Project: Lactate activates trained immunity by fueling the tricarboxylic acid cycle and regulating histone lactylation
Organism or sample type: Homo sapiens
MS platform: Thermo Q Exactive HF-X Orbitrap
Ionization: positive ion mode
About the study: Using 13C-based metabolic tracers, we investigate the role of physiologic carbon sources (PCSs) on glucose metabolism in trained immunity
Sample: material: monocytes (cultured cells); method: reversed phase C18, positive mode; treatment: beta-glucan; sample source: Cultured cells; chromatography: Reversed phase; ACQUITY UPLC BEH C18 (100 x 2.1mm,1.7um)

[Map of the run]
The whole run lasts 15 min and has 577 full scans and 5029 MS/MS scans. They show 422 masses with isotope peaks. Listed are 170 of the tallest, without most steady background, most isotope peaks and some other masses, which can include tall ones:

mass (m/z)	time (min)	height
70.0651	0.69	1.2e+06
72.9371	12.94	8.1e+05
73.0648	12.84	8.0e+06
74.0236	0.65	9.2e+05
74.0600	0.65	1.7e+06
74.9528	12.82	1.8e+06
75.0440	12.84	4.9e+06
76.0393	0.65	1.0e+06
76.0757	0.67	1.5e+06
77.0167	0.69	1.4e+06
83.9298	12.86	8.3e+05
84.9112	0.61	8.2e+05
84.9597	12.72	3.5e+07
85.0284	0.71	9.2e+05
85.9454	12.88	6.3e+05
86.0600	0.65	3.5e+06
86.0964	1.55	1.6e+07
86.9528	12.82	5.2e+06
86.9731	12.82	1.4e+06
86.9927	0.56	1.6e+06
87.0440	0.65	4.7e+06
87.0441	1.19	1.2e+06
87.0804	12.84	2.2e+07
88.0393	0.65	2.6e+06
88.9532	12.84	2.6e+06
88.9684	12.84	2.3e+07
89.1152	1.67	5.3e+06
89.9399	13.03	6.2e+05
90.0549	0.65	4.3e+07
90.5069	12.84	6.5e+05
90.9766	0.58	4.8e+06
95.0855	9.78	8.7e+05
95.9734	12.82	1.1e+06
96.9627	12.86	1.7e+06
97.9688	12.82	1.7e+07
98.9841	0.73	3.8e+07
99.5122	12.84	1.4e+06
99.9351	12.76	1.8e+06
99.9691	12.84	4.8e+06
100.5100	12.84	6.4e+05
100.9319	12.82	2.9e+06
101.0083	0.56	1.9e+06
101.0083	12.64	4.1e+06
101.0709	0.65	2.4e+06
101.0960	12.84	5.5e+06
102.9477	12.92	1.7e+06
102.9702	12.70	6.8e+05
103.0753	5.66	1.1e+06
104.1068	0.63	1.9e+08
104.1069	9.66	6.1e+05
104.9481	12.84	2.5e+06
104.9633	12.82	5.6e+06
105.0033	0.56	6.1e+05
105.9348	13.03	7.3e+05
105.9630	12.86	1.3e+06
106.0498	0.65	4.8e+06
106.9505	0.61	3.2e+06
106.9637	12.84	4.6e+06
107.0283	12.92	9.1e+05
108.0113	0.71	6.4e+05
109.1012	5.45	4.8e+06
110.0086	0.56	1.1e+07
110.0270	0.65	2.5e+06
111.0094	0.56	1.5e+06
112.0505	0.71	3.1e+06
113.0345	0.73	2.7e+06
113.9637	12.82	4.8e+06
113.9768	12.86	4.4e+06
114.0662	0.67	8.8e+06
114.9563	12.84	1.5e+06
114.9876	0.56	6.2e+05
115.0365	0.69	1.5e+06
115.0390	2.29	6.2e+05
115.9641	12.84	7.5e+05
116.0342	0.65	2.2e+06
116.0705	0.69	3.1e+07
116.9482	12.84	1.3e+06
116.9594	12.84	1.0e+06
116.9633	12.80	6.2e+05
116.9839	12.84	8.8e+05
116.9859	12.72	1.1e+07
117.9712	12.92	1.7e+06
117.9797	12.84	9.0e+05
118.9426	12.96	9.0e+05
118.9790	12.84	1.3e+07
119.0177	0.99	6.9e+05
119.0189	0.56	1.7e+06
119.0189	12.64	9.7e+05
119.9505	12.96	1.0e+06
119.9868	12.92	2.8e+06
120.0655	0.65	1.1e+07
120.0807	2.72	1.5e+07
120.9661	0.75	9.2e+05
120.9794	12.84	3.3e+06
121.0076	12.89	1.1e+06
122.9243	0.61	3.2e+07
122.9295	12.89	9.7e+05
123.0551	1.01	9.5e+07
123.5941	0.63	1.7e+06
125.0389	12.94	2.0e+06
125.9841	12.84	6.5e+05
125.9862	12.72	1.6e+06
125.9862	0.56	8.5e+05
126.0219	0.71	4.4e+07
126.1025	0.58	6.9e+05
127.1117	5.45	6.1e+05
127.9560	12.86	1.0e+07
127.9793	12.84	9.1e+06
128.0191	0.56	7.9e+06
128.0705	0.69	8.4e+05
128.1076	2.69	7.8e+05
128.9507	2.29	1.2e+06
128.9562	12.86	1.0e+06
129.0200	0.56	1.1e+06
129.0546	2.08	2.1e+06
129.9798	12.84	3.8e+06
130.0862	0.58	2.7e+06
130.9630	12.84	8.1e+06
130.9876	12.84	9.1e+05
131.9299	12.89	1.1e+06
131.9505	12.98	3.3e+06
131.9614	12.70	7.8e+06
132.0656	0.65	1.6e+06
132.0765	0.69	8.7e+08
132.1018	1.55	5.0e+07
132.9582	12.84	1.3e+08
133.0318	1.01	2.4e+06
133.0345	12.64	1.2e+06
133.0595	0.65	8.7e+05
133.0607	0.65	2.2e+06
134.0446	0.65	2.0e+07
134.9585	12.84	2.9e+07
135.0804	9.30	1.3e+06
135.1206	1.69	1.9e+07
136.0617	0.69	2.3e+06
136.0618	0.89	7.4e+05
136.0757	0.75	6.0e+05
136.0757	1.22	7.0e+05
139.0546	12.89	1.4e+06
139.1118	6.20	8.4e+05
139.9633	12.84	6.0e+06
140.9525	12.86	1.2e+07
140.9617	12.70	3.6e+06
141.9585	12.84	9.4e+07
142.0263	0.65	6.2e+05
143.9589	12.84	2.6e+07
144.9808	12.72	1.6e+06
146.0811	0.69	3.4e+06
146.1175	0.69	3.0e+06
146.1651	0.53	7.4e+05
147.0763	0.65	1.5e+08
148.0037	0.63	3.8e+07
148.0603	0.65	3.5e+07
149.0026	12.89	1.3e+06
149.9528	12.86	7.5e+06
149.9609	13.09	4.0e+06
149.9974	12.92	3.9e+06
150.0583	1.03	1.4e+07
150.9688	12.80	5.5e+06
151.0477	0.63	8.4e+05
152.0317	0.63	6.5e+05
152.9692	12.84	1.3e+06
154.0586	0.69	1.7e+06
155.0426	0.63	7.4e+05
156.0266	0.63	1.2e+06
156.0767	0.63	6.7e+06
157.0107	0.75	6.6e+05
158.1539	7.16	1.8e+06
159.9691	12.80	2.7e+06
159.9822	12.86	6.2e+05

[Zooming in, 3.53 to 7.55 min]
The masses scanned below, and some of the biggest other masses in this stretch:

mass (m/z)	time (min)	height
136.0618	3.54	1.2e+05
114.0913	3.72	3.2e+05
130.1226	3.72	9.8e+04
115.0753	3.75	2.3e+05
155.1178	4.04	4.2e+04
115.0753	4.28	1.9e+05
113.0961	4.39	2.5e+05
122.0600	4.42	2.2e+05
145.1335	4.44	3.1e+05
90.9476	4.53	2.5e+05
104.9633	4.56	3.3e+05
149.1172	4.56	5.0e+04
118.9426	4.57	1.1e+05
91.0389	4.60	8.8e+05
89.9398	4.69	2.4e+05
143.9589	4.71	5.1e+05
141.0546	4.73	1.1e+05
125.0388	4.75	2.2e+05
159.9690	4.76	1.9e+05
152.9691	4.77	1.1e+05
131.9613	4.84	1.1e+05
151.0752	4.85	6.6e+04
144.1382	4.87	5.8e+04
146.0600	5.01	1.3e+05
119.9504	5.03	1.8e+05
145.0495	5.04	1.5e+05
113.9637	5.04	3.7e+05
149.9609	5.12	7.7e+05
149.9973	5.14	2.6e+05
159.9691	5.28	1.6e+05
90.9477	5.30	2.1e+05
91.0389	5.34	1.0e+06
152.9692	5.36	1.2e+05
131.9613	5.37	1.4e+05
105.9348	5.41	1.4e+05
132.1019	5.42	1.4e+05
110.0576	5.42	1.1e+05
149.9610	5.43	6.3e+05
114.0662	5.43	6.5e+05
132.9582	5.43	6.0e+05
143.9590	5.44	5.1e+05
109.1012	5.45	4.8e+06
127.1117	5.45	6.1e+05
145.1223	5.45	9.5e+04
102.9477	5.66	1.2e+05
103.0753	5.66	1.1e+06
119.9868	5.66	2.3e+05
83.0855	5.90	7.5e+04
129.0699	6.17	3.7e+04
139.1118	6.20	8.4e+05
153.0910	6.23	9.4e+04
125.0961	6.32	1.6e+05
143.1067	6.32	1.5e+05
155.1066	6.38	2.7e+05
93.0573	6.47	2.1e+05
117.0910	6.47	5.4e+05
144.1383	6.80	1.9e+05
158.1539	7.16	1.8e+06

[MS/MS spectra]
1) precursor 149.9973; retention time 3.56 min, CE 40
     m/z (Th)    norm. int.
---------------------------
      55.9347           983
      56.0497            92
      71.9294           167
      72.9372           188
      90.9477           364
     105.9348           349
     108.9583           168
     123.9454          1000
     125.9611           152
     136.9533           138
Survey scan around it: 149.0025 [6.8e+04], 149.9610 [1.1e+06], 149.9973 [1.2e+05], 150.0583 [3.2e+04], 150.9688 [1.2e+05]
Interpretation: Likely inorganic or metal-containing ion. Estimated probability 0.80. The spectrum may be mixed.

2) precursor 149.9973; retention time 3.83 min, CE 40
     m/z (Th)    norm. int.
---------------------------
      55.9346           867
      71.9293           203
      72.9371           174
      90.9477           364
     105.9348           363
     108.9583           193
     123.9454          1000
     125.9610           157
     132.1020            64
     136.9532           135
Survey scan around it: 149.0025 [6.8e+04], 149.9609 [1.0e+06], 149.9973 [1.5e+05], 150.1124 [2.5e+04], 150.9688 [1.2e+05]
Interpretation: Likely inorganic or metal-containing ion. Estimated probability 0.80. The spectrum may be mixed.

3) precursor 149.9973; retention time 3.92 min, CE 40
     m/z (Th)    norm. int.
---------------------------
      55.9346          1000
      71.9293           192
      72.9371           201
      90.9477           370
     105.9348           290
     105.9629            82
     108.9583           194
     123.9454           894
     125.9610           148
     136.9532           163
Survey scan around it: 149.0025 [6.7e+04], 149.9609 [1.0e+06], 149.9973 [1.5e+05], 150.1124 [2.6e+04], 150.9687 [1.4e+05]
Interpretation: Likely inorganic or metal-containing ion. Estimated probability 0.80. The spectrum may be mixed.

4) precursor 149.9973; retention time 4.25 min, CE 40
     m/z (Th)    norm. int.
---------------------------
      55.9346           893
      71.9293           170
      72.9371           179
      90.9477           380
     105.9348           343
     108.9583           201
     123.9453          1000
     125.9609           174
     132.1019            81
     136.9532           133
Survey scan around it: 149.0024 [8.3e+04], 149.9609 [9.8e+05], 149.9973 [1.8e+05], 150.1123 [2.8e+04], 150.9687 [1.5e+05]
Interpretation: Likely inorganic or metal-containing ion. Estimated probability 0.80. The spectrum may be mixed.

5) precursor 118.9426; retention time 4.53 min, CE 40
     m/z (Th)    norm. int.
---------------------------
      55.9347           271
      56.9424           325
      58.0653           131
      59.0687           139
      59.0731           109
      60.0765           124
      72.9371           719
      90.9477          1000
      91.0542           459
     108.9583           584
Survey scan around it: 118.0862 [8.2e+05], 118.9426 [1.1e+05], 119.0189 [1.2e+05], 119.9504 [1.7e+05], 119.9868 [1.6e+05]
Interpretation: Likely inorganic or metal-containing ion. Estimated probability 0.80. The spectrum may be mixed.

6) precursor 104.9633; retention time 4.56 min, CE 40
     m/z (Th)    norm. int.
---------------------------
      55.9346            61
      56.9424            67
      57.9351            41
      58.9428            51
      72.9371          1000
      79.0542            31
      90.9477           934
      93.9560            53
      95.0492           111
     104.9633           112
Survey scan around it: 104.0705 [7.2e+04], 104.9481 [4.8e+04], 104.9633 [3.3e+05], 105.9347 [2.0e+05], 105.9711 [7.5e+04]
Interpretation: Likely inorganic or metal-containing ion. Estimated probability 0.80.

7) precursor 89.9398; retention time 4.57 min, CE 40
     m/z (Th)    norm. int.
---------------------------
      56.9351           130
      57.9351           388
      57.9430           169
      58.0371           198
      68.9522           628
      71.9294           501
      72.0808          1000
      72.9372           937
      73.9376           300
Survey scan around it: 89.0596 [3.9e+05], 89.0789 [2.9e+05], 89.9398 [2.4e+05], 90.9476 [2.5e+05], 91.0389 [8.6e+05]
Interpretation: Likely inorganic or metal-containing ion. Estimated probability 0.80.

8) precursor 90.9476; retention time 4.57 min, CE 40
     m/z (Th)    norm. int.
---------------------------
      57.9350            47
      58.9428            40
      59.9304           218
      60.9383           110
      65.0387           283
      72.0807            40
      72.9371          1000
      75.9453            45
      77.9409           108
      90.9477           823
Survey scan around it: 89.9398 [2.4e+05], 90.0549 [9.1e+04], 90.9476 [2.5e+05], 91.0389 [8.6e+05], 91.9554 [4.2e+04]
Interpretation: Likely inorganic or metal-containing ion. A better scan would help confirm this. Estimated probability 0.78. The spectrum may be mixed.

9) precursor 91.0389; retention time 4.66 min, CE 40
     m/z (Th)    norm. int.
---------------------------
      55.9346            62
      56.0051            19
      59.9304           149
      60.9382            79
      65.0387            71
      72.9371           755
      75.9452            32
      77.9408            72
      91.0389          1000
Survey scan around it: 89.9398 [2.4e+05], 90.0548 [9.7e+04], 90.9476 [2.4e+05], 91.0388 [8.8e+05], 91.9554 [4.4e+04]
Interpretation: Ion C3H7O3+, likely [M+H]+ of C3H6O3; structure open.

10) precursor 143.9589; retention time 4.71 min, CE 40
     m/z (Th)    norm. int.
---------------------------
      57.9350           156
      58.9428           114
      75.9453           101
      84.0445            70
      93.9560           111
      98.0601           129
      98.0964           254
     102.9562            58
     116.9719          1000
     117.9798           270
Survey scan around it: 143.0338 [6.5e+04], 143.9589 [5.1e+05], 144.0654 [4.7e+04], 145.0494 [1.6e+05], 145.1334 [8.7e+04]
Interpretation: Likely inorganic or metal-containing ion. Estimated probability 0.80.

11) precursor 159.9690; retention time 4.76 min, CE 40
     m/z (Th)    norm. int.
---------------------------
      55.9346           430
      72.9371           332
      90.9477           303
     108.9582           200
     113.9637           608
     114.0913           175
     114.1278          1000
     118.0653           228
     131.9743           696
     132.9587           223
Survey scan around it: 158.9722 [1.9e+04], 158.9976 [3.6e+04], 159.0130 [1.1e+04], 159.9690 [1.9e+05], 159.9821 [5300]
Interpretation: Likely inorganic or metal-containing ion. Estimated probability 0.80.

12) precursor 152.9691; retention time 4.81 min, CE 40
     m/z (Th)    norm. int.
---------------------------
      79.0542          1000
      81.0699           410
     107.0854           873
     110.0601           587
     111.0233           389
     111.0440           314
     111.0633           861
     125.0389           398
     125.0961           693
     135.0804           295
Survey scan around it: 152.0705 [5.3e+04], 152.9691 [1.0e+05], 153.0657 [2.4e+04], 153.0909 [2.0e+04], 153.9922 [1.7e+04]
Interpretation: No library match. No confident formula.

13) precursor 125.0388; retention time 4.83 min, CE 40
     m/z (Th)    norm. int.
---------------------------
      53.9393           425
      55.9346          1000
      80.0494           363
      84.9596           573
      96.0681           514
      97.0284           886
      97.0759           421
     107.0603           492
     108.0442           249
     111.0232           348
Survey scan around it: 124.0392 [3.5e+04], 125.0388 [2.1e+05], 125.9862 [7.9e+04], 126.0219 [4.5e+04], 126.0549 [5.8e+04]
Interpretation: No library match. No confident formula.

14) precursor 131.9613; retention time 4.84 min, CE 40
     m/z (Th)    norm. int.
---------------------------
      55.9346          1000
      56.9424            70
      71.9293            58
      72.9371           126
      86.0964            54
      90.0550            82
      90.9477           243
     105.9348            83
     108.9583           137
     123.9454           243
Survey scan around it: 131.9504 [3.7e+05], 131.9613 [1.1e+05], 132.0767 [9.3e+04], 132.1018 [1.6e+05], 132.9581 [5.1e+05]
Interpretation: Likely inorganic or metal-containing ion. Estimated probability 0.80. The spectrum may be mixed.

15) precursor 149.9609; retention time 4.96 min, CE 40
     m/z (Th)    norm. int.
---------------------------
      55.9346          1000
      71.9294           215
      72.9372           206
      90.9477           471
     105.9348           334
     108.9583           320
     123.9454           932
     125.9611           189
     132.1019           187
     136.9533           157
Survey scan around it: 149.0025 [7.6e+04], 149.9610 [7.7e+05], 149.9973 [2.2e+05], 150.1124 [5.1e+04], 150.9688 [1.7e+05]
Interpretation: Likely inorganic or metal-containing ion. Estimated probability 0.80.

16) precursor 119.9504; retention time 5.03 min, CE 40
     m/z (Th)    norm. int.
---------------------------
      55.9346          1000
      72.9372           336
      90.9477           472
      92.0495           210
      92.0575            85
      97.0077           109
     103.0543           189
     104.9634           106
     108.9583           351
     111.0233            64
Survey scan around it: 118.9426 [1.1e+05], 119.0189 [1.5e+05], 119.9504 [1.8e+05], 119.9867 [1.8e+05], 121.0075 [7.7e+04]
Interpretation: Reads as iron adduct ion (FeCH4O3+). Estimated probability 0.97. The spectrum may be mixed.

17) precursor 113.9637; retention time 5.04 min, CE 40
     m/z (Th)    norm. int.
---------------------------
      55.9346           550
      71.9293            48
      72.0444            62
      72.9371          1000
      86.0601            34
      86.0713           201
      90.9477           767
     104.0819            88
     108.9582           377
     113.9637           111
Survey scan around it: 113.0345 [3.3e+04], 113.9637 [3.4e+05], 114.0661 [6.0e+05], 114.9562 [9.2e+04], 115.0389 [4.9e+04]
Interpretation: Likely inorganic or metal-containing ion. Estimated probability 0.80. The spectrum may be mixed.

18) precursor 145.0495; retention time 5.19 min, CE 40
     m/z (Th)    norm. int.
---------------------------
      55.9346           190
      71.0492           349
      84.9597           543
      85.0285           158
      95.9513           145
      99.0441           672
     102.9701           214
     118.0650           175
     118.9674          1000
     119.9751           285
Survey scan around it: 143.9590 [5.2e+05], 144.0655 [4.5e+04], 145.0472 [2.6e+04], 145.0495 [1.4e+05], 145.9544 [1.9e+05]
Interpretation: Composition C6H9O4+; not identified further. Much of the strong signal is not assigned to this ion. The spectrum may be mixed.

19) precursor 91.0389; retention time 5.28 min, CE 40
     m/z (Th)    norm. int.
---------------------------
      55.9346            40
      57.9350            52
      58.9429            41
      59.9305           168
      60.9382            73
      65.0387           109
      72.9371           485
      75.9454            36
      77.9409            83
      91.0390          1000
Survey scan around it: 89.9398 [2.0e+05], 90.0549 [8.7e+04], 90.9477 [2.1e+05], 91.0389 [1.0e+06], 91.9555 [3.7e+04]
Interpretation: Ion C3H7O3+, likely [M+H]+ of C3H6O3; structure open.

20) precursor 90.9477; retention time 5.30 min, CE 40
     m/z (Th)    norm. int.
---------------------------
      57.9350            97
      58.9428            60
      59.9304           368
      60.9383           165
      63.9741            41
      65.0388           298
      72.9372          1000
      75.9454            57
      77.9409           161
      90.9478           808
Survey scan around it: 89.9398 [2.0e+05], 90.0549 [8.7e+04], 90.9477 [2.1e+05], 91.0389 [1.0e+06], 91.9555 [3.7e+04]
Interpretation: Likely inorganic or metal-containing ion. Estimated probability 0.80. The spectrum may be mixed.

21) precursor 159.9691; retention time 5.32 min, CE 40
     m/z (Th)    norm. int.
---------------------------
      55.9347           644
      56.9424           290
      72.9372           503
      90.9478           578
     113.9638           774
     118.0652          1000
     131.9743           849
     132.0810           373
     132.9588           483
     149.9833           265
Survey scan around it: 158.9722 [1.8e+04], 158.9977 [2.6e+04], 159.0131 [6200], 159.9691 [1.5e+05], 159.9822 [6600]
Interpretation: Likely inorganic or metal-containing ion. Estimated probability 0.80.

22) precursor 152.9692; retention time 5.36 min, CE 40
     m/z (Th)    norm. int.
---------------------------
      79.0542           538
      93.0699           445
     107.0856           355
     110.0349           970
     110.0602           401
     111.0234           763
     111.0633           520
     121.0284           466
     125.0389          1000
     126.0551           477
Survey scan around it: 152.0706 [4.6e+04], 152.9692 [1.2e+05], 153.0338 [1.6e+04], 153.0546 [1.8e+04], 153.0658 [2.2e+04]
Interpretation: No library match. No confident formula.

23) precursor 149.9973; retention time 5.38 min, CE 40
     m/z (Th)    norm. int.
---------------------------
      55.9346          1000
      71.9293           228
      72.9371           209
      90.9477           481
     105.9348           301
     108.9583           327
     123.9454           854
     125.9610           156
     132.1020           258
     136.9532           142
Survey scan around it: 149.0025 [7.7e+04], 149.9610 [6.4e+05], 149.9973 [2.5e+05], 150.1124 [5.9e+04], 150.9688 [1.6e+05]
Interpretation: Likely inorganic or metal-containing ion. Estimated probability 0.80. The spectrum may be mixed.

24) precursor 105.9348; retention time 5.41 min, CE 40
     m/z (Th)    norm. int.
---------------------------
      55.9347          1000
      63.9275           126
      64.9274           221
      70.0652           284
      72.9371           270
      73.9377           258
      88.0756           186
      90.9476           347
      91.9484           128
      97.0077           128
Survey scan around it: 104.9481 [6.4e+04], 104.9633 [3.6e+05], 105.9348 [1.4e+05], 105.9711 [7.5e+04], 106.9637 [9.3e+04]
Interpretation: Likely inorganic or metal-containing ion. Estimated probability 0.80.

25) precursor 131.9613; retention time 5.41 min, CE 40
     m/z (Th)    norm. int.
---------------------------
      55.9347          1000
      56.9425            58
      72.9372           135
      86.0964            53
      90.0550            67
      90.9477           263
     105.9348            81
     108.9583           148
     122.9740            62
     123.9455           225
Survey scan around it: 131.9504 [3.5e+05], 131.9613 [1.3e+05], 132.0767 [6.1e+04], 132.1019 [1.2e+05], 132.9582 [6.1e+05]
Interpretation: Likely inorganic or metal-containing ion. Estimated probability 0.80. The spectrum may be mixed.

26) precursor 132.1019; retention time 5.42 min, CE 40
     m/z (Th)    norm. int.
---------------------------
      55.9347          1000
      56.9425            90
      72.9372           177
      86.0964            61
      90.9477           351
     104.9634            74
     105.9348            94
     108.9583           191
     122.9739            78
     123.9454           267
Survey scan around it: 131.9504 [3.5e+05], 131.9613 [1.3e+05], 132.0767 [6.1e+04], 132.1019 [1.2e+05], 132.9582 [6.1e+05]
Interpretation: Composition C6H14NO2+; not identified further. Much of the strong signal is not assigned to this ion. The spectrum may be mixed.

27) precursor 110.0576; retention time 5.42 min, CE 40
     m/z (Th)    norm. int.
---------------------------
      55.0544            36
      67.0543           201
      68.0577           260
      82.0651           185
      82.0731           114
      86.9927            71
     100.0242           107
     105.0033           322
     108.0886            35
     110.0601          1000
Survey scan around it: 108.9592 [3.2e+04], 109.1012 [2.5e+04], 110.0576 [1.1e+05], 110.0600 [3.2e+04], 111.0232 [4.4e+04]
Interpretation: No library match. No confident formula.

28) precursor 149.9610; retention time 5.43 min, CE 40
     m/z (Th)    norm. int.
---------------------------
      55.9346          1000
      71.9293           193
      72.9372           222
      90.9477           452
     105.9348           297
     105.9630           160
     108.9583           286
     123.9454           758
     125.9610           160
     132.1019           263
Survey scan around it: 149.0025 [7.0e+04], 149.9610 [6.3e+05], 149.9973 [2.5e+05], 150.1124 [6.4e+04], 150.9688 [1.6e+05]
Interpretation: Likely inorganic or metal-containing ion. Estimated probability 0.80.

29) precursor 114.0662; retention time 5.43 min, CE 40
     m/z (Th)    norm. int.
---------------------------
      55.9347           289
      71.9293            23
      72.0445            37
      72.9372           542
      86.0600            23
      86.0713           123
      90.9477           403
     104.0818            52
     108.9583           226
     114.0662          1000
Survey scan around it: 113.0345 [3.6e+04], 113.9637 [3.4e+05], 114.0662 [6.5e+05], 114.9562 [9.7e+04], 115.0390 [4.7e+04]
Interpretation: Ion formula probably C4H8N3O+. This spectrum alone may not be enough to confirm it. Much of the strong signal is not assigned to this ion.

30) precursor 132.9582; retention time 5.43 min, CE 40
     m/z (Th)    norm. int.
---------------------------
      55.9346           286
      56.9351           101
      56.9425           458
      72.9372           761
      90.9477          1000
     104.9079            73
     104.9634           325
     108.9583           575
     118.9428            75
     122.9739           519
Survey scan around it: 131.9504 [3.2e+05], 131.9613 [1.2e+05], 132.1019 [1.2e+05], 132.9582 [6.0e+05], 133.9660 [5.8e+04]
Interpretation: Likely inorganic or metal-containing ion. Estimated probability 0.80.

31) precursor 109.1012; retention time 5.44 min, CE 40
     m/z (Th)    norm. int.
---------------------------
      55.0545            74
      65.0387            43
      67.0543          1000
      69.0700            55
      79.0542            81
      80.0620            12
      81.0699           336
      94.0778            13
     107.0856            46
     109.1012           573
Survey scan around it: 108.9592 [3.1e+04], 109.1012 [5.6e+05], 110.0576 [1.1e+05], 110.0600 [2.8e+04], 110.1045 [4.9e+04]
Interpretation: Composition C8H13+; not identified further. Estimated probability 1.00.
Peaks: 55.0545 = C4H7+ (loss of C4H6); 65.0387 = C5H5+ (loss of C3H8); 67.0543 = C5H7+ (loss of C3H6); 69.0700 = C5H9+ (loss of C3H4); 79.0542 = C6H7+ (loss of C2H6); 81.0699 = C6H9+ (loss of C2H4); 109.1012 = C8H13+ (precursor)

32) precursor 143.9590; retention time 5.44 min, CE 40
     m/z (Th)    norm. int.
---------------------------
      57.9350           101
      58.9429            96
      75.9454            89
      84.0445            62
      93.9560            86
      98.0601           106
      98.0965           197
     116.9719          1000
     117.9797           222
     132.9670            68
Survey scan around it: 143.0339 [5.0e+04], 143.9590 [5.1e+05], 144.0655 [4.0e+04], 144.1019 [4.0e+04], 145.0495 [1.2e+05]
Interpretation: Likely inorganic or metal-containing ion. Estimated probability 0.80.

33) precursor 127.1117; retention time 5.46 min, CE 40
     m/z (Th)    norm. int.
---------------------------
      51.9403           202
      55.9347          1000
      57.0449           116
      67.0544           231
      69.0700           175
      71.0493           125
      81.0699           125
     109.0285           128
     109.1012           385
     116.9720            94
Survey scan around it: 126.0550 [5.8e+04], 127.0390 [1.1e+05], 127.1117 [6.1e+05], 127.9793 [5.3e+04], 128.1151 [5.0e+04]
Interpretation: Composition C8H15O+; not identified further.

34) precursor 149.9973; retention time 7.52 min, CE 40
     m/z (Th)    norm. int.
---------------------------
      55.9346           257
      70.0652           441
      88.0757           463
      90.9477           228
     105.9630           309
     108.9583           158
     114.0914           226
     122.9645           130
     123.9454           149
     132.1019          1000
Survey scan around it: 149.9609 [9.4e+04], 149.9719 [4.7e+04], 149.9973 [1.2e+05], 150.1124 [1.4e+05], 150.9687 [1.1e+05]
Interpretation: Likely inorganic or metal-containing ion. Estimated probability 0.80. The spectrum may be mixed.

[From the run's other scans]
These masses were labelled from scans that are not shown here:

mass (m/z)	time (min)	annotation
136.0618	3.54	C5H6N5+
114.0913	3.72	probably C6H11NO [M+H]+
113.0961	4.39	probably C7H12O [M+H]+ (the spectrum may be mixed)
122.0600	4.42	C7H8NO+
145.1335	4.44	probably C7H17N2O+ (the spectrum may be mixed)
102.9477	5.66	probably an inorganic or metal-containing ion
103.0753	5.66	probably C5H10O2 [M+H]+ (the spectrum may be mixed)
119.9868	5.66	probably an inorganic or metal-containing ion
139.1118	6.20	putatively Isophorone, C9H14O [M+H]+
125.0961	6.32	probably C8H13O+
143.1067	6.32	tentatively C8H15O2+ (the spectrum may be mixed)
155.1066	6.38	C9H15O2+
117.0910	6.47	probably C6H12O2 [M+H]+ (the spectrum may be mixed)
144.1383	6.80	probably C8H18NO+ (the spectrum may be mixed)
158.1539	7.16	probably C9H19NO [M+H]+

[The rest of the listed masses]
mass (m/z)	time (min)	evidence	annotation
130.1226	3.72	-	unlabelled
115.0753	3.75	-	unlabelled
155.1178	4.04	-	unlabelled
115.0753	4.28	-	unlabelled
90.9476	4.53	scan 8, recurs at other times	probably an inorganic or metal-containing ion (perhaps background, or a peak's tail)
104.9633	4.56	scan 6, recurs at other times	probably an inorganic or metal-containing ion (perhaps background, or a peak's tail)
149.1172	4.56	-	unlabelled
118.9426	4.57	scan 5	probably an inorganic or metal-containing ion
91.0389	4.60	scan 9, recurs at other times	probably C3H6O3 [M+H]+ (perhaps background, or a peak's tail)
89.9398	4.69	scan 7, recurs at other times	probably an inorganic or metal-containing ion (perhaps background, or a peak's tail)
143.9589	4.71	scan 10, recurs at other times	probably an inorganic or metal-containing ion (perhaps background, or a peak's tail)
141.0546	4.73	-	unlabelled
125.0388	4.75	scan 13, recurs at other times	unlabelled (perhaps background, or a peak's tail)
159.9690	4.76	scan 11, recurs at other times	probably an inorganic or metal-containing ion (perhaps background, or a peak's tail)
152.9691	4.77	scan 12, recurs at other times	unlabelled (perhaps background, or a peak's tail)
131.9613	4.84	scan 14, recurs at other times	probably an inorganic or metal-containing ion (perhaps background, or a peak's tail)
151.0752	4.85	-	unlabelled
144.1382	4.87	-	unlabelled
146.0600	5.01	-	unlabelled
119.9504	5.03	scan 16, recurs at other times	probably an iron adduct ion (perhaps background, or a peak's tail)
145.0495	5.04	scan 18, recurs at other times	probably C6H9O4+ (the spectrum may be mixed) (perhaps background, or a peak's tail)
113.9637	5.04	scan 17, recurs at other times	probably an inorganic or metal-containing ion (perhaps background, or a peak's tail)
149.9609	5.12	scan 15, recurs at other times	probably an inorganic or metal-containing ion (perhaps background, or a peak's tail)
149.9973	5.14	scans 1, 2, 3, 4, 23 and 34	probably an inorganic or metal-containing ion
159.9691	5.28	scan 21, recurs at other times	probably an inorganic or metal-containing ion (perhaps background, or a peak's tail)
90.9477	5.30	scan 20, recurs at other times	probably an inorganic or metal-containing ion (perhaps background, or a peak's tail)
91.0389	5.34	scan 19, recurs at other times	probably C3H6O3 [M+H]+ (perhaps background, or a peak's tail)
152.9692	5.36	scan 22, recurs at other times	unlabelled (perhaps background, or a peak's tail)
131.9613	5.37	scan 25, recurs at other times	probably an inorganic or metal-containing ion (perhaps background, or a peak's tail)
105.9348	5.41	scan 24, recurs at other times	probably an inorganic or metal-containing ion (perhaps background, or a peak's tail)
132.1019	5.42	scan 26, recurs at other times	probably C6H14NO2+ (the spectrum may be mixed) (perhaps background, or a peak's tail)
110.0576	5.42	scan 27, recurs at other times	unlabelled (perhaps background, or a peak's tail)
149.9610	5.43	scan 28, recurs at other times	probably an inorganic or metal-containing ion (perhaps background, or a peak's tail)
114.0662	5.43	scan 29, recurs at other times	tentatively C4H8N3O+ (the spectrum may be mixed) (perhaps background, or a peak's tail)
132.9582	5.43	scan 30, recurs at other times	probably an inorganic or metal-containing ion (perhaps background, or a peak's tail)
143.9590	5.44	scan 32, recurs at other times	probably an inorganic or metal-containing ion (perhaps background, or a peak's tail)
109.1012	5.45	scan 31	C8H13+
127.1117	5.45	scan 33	probably C8H15O+
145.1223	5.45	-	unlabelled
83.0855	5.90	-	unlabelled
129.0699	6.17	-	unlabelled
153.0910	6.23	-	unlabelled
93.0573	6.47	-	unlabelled